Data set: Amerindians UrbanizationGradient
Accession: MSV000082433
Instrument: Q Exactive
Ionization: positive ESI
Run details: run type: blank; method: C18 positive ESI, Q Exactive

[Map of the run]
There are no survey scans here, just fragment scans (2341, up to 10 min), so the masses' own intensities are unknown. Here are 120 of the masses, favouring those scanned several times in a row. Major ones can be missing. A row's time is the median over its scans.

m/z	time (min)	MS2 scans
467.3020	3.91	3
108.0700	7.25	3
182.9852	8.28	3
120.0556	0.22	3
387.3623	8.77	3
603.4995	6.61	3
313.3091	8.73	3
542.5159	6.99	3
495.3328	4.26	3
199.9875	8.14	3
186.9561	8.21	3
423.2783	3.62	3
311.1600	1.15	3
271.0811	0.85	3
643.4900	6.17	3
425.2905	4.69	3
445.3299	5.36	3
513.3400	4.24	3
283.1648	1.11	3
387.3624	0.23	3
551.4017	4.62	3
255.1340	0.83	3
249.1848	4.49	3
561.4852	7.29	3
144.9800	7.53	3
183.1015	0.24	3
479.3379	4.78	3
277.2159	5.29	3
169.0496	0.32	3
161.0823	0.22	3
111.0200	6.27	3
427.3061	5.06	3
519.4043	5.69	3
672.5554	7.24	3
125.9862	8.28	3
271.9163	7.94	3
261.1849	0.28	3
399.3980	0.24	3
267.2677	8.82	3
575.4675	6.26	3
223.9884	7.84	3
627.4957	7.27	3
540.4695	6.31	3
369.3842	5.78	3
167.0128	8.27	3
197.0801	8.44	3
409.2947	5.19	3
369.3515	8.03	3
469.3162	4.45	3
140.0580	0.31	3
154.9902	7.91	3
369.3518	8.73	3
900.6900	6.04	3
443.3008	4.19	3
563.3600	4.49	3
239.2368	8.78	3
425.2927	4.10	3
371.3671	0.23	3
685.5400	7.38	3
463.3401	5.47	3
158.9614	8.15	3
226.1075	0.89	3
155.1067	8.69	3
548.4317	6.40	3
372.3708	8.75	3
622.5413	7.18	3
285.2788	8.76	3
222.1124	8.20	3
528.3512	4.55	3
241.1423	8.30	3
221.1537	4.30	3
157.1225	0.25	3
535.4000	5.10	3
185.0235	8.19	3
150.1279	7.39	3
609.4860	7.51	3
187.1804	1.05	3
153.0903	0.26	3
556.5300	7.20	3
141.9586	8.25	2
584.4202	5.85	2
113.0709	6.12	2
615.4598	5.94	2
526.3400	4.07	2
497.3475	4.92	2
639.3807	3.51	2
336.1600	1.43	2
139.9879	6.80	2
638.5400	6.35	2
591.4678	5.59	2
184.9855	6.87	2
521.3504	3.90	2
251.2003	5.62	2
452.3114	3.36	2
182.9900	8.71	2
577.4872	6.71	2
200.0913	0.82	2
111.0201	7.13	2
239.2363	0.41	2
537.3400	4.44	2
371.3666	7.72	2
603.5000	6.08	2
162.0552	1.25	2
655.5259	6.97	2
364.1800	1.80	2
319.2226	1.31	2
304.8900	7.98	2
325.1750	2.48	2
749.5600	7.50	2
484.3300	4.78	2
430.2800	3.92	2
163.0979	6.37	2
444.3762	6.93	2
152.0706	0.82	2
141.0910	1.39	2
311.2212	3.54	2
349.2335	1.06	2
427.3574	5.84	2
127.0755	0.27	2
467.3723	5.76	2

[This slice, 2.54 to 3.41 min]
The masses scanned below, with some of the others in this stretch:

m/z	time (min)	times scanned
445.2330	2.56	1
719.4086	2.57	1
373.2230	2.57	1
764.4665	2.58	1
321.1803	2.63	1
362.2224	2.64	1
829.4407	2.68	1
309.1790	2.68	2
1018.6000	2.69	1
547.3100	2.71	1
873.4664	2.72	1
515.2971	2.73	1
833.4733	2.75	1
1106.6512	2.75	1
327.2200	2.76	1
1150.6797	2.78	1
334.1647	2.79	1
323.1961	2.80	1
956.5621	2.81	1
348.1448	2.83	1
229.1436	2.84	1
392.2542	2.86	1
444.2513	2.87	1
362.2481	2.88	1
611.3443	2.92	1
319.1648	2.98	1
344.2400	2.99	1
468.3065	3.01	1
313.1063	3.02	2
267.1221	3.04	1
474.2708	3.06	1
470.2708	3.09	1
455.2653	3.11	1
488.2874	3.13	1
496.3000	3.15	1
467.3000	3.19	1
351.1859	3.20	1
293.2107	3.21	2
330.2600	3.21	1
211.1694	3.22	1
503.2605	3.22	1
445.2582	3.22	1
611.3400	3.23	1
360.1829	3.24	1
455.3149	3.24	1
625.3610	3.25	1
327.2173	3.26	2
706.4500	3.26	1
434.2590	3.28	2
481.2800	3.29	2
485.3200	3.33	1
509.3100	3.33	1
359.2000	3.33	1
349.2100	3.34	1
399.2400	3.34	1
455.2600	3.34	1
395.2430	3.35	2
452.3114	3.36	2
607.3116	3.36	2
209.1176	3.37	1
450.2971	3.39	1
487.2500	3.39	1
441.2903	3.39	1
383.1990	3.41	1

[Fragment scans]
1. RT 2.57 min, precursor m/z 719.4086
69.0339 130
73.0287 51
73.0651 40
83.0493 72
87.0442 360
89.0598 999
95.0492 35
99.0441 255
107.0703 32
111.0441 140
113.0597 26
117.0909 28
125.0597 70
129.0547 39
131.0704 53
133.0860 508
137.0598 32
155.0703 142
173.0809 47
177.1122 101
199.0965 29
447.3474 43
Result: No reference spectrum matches. No formula scored well. Low-mass fragments fit 89.0598 C4H9O2+, 87.0442 C4H7O2+, 73.0287 C3H5O2+, 69.0339 C4H5O+. Commonly read as 89.0598 (polyethylene glycol unit), though other structures fit.

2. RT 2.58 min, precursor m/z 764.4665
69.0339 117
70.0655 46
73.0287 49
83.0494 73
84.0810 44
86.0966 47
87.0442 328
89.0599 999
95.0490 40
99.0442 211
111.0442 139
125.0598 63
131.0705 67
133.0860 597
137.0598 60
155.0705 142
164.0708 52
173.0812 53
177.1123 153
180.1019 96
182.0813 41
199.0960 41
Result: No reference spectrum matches. No formula scored well. Low-mass fragments fit 89.0599 C4H9O2+, 87.0442 C4H7O2+, 69.0339 C4H5O+. Commonly read as 89.0599 (polyethylene glycol unit), though other structures fit.

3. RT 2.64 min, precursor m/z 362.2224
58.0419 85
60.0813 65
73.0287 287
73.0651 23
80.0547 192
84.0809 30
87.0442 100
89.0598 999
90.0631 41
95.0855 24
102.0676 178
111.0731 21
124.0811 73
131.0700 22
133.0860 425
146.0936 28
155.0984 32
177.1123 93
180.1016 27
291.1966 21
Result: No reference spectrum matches. No formula scored well. Low-mass fragments fit 89.0598 C4H9O2+, 87.0442 C4H7O2+, 73.0287 C3H5O2+, 60.0813 C3H10N+. Commonly read as 89.0598 (polyethylene glycol unit), though other structures fit.

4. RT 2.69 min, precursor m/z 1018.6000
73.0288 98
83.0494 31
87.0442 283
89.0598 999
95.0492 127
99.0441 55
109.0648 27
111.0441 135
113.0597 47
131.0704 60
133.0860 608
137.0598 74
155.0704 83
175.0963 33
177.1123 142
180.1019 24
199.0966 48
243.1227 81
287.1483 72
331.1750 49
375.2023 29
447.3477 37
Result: Likely formula C22H44O12 ([2M+NH4]+, ion C44H92NO24+). This ion alone may not settle the call. (p = 0.79).
Peak assignments:
  331.1750: C16H27O7+
  287.1483: C14H23O6+
  243.1227: C12H19O5+
  199.0966: C10H15O4+
  177.1123: C8H17O4+
  155.0704: C8H11O3+
  137.0598: C8H9O2+
  131.0704: C6H11O3+
  113.0597: C6H9O2+
  111.0441: C6H7O2+
  99.0441: C5H7O2+
  95.0492: C6H7O+
  89.0598: C4H9O2+
  87.0442: C4H7O2+
  73.0288: C3H5O2+

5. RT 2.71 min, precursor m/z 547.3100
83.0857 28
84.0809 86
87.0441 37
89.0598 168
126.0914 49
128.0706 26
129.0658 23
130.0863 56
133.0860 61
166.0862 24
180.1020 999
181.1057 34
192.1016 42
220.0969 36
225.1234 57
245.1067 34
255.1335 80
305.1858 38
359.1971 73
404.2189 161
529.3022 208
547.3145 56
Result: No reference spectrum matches. No formula scored well. Losses from the precursor: H2O to 529.3022. Low-mass fragments fit 89.0598 C4H9O2+, 84.0809 C5H10N+. Commonly read as 89.0598 (polyethylene glycol unit), though other structures fit.

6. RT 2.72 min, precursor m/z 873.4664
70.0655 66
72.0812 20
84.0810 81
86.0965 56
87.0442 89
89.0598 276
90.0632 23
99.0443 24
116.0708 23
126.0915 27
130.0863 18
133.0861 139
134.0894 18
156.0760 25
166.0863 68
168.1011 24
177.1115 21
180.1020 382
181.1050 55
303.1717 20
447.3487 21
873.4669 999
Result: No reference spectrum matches. No formula scored well. Low-mass fragments fit 116.0708 C5H10NO2+, 89.0598 C4H9O2+, 87.0442 C4H7O2+, 86.0965 C5H12N+, 84.0810 C5H10N+, 72.0812 C4H10N+, 70.0655 C4H8N+. Commonly read as 89.0598 (polyethylene glycol unit), 84.0810 (lysine or pipecolate immonium), 70.0655 (proline immonium), though other structures fit.

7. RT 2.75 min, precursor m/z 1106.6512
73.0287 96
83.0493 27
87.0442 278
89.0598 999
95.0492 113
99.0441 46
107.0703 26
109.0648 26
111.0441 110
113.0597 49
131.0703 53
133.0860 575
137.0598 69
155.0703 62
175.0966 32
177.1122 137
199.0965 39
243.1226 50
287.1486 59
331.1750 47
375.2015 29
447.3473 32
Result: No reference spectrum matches. No formula scored well. Low-mass fragments fit 89.0598 C4H9O2+, 87.0442 C4H7O2+, 73.0287 C3H5O2+. Commonly read as 89.0598 (polyethylene glycol unit), though other structures fit.

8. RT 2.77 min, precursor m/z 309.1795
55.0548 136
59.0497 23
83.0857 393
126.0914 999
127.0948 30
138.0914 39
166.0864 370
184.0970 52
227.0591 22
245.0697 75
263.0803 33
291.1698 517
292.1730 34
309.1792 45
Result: Best ion formula, uncertain: C16H25N2O4+. This scan alone may not settle the call. (p = 0.52).
Peak assignments:
  309.1792: C16H25N2O4+ (precursor)
  291.1698: C16H23N2O3+ loss of H2O
  184.0970: C9H14NO3+ loss of C7H11NO
  166.0864: C9H12NO2+ loss of C7H13NO2
  126.0914: C7H12NO+ loss of C9H13NO3
  83.0857: C6H11+
  55.0548: C4H7+

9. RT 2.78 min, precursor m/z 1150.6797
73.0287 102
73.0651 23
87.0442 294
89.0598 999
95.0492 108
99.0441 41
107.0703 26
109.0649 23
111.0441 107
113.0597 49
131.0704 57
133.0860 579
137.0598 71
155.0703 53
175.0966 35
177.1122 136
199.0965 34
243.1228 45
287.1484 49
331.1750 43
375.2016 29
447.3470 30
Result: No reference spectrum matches. No formula scored well. Low-mass fragments fit 89.0598 C4H9O2+, 87.0442 C4H7O2+, 73.0287 C3H5O2+. Commonly read as 89.0598 (polyethylene glycol unit), though other structures fit.

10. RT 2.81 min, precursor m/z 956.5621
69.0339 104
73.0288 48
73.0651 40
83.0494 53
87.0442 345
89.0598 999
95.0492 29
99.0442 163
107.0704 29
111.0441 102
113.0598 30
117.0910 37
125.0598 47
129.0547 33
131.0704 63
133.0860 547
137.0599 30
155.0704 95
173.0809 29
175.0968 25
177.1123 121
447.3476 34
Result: Best ion formula, uncertain: C42H86NO22+. (p = 0.56).
Chance of each structure for C42H82O22 [M+NH4]+:
  OCCOCCOCCOCCOCCOCCOCCOCCOCCOC1COC2C(OCCOCCOCCOCCOCCOCCOCCOCCOCCO)COC12 (in silico), p=0.11
  not listed, p=0.89
Peak assignments:
  177.1123: C8H17O4+
  155.0704: C8H11O3+
  131.0704: C6H11O3+
  125.0598: C7H9O2+
  111.0441: C6H7O2+
  99.0442: C5H7O2+
  89.0598: C4H9O2+
  87.0442: C4H7O2+
  83.0494: C5H7O+
  73.0288: C3H5O2+
  69.0339: C4H5O+

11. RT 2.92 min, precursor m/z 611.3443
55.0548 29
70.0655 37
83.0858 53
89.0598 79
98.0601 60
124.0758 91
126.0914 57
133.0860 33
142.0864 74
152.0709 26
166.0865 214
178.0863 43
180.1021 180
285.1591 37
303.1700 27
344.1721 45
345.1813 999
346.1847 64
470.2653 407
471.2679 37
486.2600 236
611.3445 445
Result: Likely formula C33H46N4O7 ([M+H]+, ion C33H47N4O7+). (p = 0.87). Likely class: Tetrapyrroles and derivatives.
Chance of each structure for C33H46N4O7 [M+H]+:
  CCC1C(C=C2NC(Cc3[nH]c(CC4NC(=O)C(C(C)O)=C4C)c(C)c3CCC(=O)O)=C(CCC(=O)O)C2C)NC(=O)C1C, p=0.09
  CCC1C(CC2=NC(Cc3[nH]c(CC4NC(=O)C(CCO)=C4C)c(C)c3CCC(=O)O)C(CCC(=O)O)=C2C)NC(=O)C1C (in silico), p=0.07
  CCC1=C(C)C(Cc2[nH]c(Cc3[nH]c(CC4NC(=O)C(C)C4CCO)c(C)c3CCC(=O)O)c(CCC(=O)O)c2C)NC1=O (in silico), p=0.04
  not listed, p=0.80
Peak assignments:
  611.3445: C33H47N4O7+ (precursor)
  486.2600: C26H36N3O6+ loss of C7H11NO
  470.2653: C26H36N3O5+ loss of C7H11NO2
  345.1813: C19H25N2O4+
  344.1721: C16H26NO7+
  180.1021: C10H14NO2+
  178.0863: C10H12NO2+
  166.0865: C9H12NO2+
  142.0864: C7H12NO2+
  126.0914: C7H12NO+
  124.0758: C7H10NO+
  98.0601: C5H8NO+
  83.0858: C6H11+

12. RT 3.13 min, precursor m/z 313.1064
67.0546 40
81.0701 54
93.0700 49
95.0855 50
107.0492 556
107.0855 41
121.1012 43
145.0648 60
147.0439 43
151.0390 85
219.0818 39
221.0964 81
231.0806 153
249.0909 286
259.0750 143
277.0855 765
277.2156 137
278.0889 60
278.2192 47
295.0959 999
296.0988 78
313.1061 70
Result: Likely formula C18H16O5 ([M+H]+, ion C18H17O5+). (p = 0.80).
Peak assignments:
  313.1061: C18H17O5+ (precursor)
  295.0959: C18H15O4+ loss of H2O
  277.0855: C18H13O3+ loss of 2 H2O
  259.0750: C18H11O2+ loss of 3 H2O
  249.0909: C17H13O2+ loss of CH2O2 + H2O
  231.0806: C17H11O+
  221.0964: C16H13O+ loss of C2H4O4
  151.0390: C8H7O3+ loss of C10H10O2
  147.0439: C9H7O2+ loss of C9H10O3
  145.0648: C10H9O+ loss of C8H8O4
  107.0855: C8H11+
  107.0492: C7H7O+
  95.0855: C7H11+
  93.0700: C7H9+
  81.0701: C6H9+
  67.0546: C5H7+

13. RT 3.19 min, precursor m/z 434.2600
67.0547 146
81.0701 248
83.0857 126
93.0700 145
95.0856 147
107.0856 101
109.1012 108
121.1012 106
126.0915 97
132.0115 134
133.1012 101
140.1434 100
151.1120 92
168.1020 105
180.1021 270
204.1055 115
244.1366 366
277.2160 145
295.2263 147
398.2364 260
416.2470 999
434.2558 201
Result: Likely formula C21H39NO6S ([M+H]+, ion C21H40NO6S+). (p = 0.88).
Peak assignments:
  434.2558: C21H40NO6S+ (precursor)
  416.2470: C21H38NO5S+ loss of H2O
  398.2364: C21H36NO4S+ loss of 2 H2O
  295.2263: C18H31O3+ loss of C3H9NO3S
  277.2160: C18H29O2+
  244.1366: C12H22NO2S+ loss of C9H18O4
  204.1055: C9H18NO2S+
  180.1021: C10H14NO2+
  168.1020: C9H14NO2+
  151.1120: C10H15O+
  140.1434: C9H18N+
  132.0115: C4H6NO2S+
  126.0915: C7H12NO+
  109.1012: C8H13+
  107.0856: C8H11+
  95.0856: C7H11+
  93.0700: C7H9+
  83.0857: C6H11+
  81.0701: C6H9+
  67.0547: C5H7+

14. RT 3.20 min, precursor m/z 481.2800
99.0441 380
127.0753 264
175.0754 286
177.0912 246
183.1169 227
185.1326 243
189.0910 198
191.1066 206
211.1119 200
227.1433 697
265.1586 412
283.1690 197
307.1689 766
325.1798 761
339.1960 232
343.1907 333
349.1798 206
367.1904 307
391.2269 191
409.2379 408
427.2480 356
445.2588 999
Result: Best ion formula, uncertain: C26H41O8+. This scan alone may not settle the call. (p = 0.87).
Peak assignments:
  445.2588: C26H37O6+ loss of 2 H2O
  427.2480: C26H35O5+ loss of 3 H2O
  409.2379: C26H33O4+
  391.2269: C26H31O3+
  367.1904: C23H27O4+
  349.1798: C23H25O3+
  227.1433: C16H19O+
  211.1119: C15H15O+
  191.1066: C12H15O2+
  189.0910: C12H13O2+
  185.1326: C14H17+
  183.1169: C14H15+
  177.0912: C11H13O2+
  175.0754: C11H11O2+
  127.0753: C7H11O2+
  99.0441: C5H7O2+

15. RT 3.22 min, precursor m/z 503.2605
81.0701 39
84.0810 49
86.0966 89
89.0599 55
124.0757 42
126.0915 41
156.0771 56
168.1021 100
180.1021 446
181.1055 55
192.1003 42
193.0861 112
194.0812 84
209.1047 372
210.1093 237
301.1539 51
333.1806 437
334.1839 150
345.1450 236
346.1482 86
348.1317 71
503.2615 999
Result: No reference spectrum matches. No formula scored well. Low-mass fragments fit 89.0599 C4H9O2+, 86.0966 C5H12N+, 84.0810 C5H10N+, 81.0701 C6H9+. Commonly read as 86.0966 (leucine or isoleucine immonium), though other structures fit.

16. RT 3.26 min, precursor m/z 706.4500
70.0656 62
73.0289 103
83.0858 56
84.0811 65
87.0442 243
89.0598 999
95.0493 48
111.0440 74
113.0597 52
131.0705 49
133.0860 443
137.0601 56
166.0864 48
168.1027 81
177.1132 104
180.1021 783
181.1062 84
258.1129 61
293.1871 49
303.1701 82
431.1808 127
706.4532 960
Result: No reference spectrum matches. Candidate ion formulas, none certain: C39H64NO10+ 0.14. Low-mass fragments fit 89.0598 C4H9O2+, 87.0442 C4H7O2+, 84.0811 C5H10N+, 83.0858 C6H11+, 73.0289 C3H5O2+, 70.0656 C4H8N+. Commonly read as 89.0598 (polyethylene glycol unit), though other structures fit.

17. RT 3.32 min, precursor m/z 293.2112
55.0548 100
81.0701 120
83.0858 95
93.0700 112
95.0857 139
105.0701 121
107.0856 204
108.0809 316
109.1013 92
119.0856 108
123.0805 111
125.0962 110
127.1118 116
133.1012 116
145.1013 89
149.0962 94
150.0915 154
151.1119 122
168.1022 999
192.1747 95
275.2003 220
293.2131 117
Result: Composition C18H29O3+; not identified further. (p = 0.97).
Peak assignments:
  293.2131: C18H29O3+ (precursor)
  275.2003: C18H27O2+ loss of H2O
  151.1119: C10H15O+ loss of C8H14O2
  149.0962: C10H13O+ loss of C8H16O2
  145.1013: C11H13+ loss of C7H16O3
  127.1118: C8H15O+ loss of C10H14O2
  125.0962: C8H13O+ loss of C10H16O2
  123.0805: C8H11O+ loss of C10H18O2
  119.0856: C9H11+ loss of C9H18O3
  109.1013: C8H13+ loss of C10H16O3
  107.0856: C8H11+ loss of C10H18O3
  105.0701: C8H9+ loss of C10H20O3
  95.0857: C7H11+ loss of C11H18O3
  93.0700: C7H9+
  83.0858: C6H11+
  81.0701: C6H9+
  55.0548: C4H7+

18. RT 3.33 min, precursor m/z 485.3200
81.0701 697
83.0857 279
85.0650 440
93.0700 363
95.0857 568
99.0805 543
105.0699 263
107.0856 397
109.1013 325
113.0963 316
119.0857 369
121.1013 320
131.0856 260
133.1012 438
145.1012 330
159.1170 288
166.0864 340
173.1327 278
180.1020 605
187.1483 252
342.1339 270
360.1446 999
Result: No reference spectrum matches. No formula scored well. Low-mass fragments fit 173.1327 C13H17+, 159.1170 C12H15+, 145.1012 C11H13+, 131.0856 C10H11+, 119.0857 C9H11+, 109.1013 C8H13+, 107.0856 C8H11+, 105.0699 C8H9+, 95.0857 C7H11+, 93.0700 C7H9+, 83.0857 C6H11+, 81.0701 C6H9+.

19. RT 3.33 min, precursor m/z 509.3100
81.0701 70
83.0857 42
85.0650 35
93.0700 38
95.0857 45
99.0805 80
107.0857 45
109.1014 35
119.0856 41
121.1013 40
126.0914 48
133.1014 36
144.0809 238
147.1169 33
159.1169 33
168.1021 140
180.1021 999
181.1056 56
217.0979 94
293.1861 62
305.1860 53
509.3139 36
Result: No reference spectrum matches. No formula scored well. Low-mass fragments fit 144.0809 C10H10N+, 81.0701 C6H9+.

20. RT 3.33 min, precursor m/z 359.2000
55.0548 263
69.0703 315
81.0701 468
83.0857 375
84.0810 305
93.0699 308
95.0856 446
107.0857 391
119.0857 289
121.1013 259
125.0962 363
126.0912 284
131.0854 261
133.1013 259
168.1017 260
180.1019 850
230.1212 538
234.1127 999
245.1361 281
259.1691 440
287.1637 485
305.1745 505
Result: The ion at 180.1019 would be the monomer if this is a proton-bound dimer. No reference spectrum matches. Candidate ion formulas, none certain: C17H31N2O4S+ 0.11. Low-mass fragments fit 131.0854 C10H11+, 119.0857 C9H11+, 107.0857 C8H11+, 95.0856 C7H11+, 93.0699 C7H9+, 84.0810 C5H10N+, 83.0857 C6H11+, 81.0701 C6H9+, 69.0703 C5H9+, 55.0548 C4H7+. Commonly read as 84.0810 (lysine or pipecolate immonium), though other structures fit.

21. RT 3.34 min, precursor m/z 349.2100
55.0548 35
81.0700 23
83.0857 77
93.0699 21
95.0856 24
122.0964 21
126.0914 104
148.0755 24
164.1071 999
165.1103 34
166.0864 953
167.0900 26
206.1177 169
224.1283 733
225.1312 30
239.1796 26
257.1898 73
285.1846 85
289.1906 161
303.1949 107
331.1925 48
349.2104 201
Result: Likely formula C19H28N2O4 ([M+H]+, ion C19H29N2O4+). (p = 0.78).
Peak assignments:
  349.2104: C19H29N2O4+ (precursor)
  289.1906: C17H25N2O2+ loss of C2H4O2
  257.1898: C18H25O+ loss of CH4N2O3
  224.1283: C12H18NO3+ loss of C7H11NO
  206.1177: C12H16NO2+ loss of C7H13NO2
  166.0864: C9H12NO2+ loss of C10H17NO2
  164.1071: C10H14NO+ loss of C9H15NO3
  126.0914: C7H12NO+
  83.0857: C6H11+

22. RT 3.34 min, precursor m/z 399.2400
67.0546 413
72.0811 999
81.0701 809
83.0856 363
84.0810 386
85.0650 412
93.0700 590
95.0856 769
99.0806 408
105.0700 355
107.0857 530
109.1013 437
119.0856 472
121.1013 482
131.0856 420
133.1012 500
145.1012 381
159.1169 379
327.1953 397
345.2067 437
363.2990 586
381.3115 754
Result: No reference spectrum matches. No formula scored well. Low-mass fragments fit 159.1169 C12H15+, 145.1012 C11H13+, 131.0856 C10H11+, 119.0856 C9H11+, 109.1013 C8H13+, 107.0857 C8H11+, 105.0700 C8H9+, 95.0856 C7H11+, 93.0700 C7H9+, 84.0810 C5H10N+, 83.0856 C6H11+, 81.0701 C6H9+, 72.0811 C4H10N+, 67.0546 C5H7+. Commonly read as 84.0810 (lysine or pipecolate immonium), though other structures fit.

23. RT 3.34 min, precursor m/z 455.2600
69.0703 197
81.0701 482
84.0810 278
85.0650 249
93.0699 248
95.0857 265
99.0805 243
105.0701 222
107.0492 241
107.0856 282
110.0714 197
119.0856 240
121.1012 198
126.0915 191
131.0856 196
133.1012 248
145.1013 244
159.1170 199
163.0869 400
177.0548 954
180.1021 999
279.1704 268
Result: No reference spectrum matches. No formula scored well. Low-mass fragments fit 159.1170 C12H15+, 145.1013 C11H13+, 131.0856 C10H11+, 119.0856 C9H11+, 107.0856 C8H11+, 105.0701 C8H9+, 95.0857 C7H11+, 93.0699 C7H9+, 84.0810 C5H10N+, 81.0701 C6H9+, 69.0703 C5H9+. Commonly read as 84.0810 (lysine or pipecolate immonium), though other structures fit.

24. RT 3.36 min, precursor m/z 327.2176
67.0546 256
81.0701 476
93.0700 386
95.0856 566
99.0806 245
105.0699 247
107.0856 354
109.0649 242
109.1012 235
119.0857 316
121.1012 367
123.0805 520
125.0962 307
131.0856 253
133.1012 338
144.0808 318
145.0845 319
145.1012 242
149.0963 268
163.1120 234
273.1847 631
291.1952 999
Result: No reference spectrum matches. No formula scored well. Low-mass fragments fit 144.0808 C10H10N+, 119.0857 C9H11+, 109.1012 C8H13+, 107.0856 C8H11+, 105.0699 C8H9+, 95.0856 C7H11+, 93.0700 C7H9+, 81.0701 C6H9+, 67.0546 C5H7+.

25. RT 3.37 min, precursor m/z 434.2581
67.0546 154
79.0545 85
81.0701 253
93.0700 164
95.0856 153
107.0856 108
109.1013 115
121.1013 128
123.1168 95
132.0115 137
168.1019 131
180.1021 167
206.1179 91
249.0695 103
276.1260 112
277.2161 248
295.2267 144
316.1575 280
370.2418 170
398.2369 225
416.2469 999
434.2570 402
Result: Likely formula C21H39NO6S ([M+H]+, ion C21H40NO6S+). This scan alone may not settle the call. (p = 0.82).
Peak assignments:
  434.2570: C21H40NO6S+ (precursor)
  416.2469: C21H38NO5S+ loss of H2O
  398.2369: C21H36NO4S+ loss of 2 H2O
  370.2418: C20H36NO3S+ loss of CH2O2 + H2O
  316.1575: C15H26NO4S+ loss of C6H14O2
  295.2267: C18H31O3+ loss of C3H9NO3S
  277.2161: C18H29O2+
  276.1260: C12H22NO4S+ loss of C9H18O2
  206.1179: C12H16NO2+
  180.1021: C10H14NO2+
  168.1019: C9H14NO2+
  132.0115: C4H6NO2S+
  123.1168: C9H15+
  109.1013: C8H13+
  107.0856: C8H11+
  95.0856: C7H11+
  93.0700: C7H9+
  81.0701: C6H9+
  79.0545: C6H7+
  67.0546: C5H7+

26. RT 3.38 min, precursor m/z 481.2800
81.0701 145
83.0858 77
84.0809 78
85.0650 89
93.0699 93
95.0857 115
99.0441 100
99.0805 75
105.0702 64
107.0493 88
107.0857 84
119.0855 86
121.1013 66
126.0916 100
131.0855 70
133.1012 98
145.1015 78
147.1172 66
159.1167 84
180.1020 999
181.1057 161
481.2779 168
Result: Best ion formula, uncertain: C26H41O8+. Possibly formed in the source. Some main peaks are unassigned, so the spectrum may be mixed.

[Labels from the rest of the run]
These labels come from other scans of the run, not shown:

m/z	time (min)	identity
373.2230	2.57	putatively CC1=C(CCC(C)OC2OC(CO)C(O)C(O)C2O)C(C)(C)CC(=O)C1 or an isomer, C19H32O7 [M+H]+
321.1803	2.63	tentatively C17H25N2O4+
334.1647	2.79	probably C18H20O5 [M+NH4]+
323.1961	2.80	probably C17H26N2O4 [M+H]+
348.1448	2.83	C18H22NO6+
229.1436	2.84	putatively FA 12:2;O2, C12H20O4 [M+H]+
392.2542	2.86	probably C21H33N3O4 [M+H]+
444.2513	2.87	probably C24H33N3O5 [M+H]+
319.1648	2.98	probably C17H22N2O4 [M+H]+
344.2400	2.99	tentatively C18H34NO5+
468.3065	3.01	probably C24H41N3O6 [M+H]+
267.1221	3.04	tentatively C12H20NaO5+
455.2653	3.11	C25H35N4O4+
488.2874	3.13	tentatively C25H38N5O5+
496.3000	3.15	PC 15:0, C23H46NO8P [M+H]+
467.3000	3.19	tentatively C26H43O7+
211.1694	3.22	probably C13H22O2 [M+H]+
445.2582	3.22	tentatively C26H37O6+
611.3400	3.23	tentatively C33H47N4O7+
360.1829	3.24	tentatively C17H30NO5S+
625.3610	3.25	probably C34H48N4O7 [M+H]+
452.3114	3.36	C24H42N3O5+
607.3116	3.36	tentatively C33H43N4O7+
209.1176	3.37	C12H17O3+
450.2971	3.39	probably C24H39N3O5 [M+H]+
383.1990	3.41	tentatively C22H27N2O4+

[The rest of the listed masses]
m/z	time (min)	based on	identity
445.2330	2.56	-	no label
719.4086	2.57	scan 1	no label
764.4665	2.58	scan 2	no label
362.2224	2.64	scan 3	no label
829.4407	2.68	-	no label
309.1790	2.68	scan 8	tentatively C16H25N2O4+
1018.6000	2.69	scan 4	probably C22H44O12 [2M+NH4]+
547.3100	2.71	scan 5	no label
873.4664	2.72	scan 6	no label
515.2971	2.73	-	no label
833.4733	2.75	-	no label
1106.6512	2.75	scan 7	no label
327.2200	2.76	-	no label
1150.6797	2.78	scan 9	no label
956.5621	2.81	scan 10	tentatively C42H86NO22+
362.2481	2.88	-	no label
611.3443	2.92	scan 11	probably C33H46N4O7 [M+H]+
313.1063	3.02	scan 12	probably C18H16O5 [M+H]+
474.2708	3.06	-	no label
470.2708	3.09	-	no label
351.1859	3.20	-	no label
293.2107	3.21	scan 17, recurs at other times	C18H29O3+ (perhaps background, or a peak's tail)
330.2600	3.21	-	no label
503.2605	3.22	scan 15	no label
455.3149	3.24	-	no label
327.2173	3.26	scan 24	no label
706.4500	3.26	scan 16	no label
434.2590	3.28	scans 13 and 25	probably C21H39NO6S [M+H]+
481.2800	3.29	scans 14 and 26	tentatively C26H41O8+
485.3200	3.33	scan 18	no label
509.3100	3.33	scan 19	no label
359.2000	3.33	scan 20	no label
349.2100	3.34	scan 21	probably C19H28N2O4 [M+H]+
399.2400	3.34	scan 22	no label
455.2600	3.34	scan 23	no label
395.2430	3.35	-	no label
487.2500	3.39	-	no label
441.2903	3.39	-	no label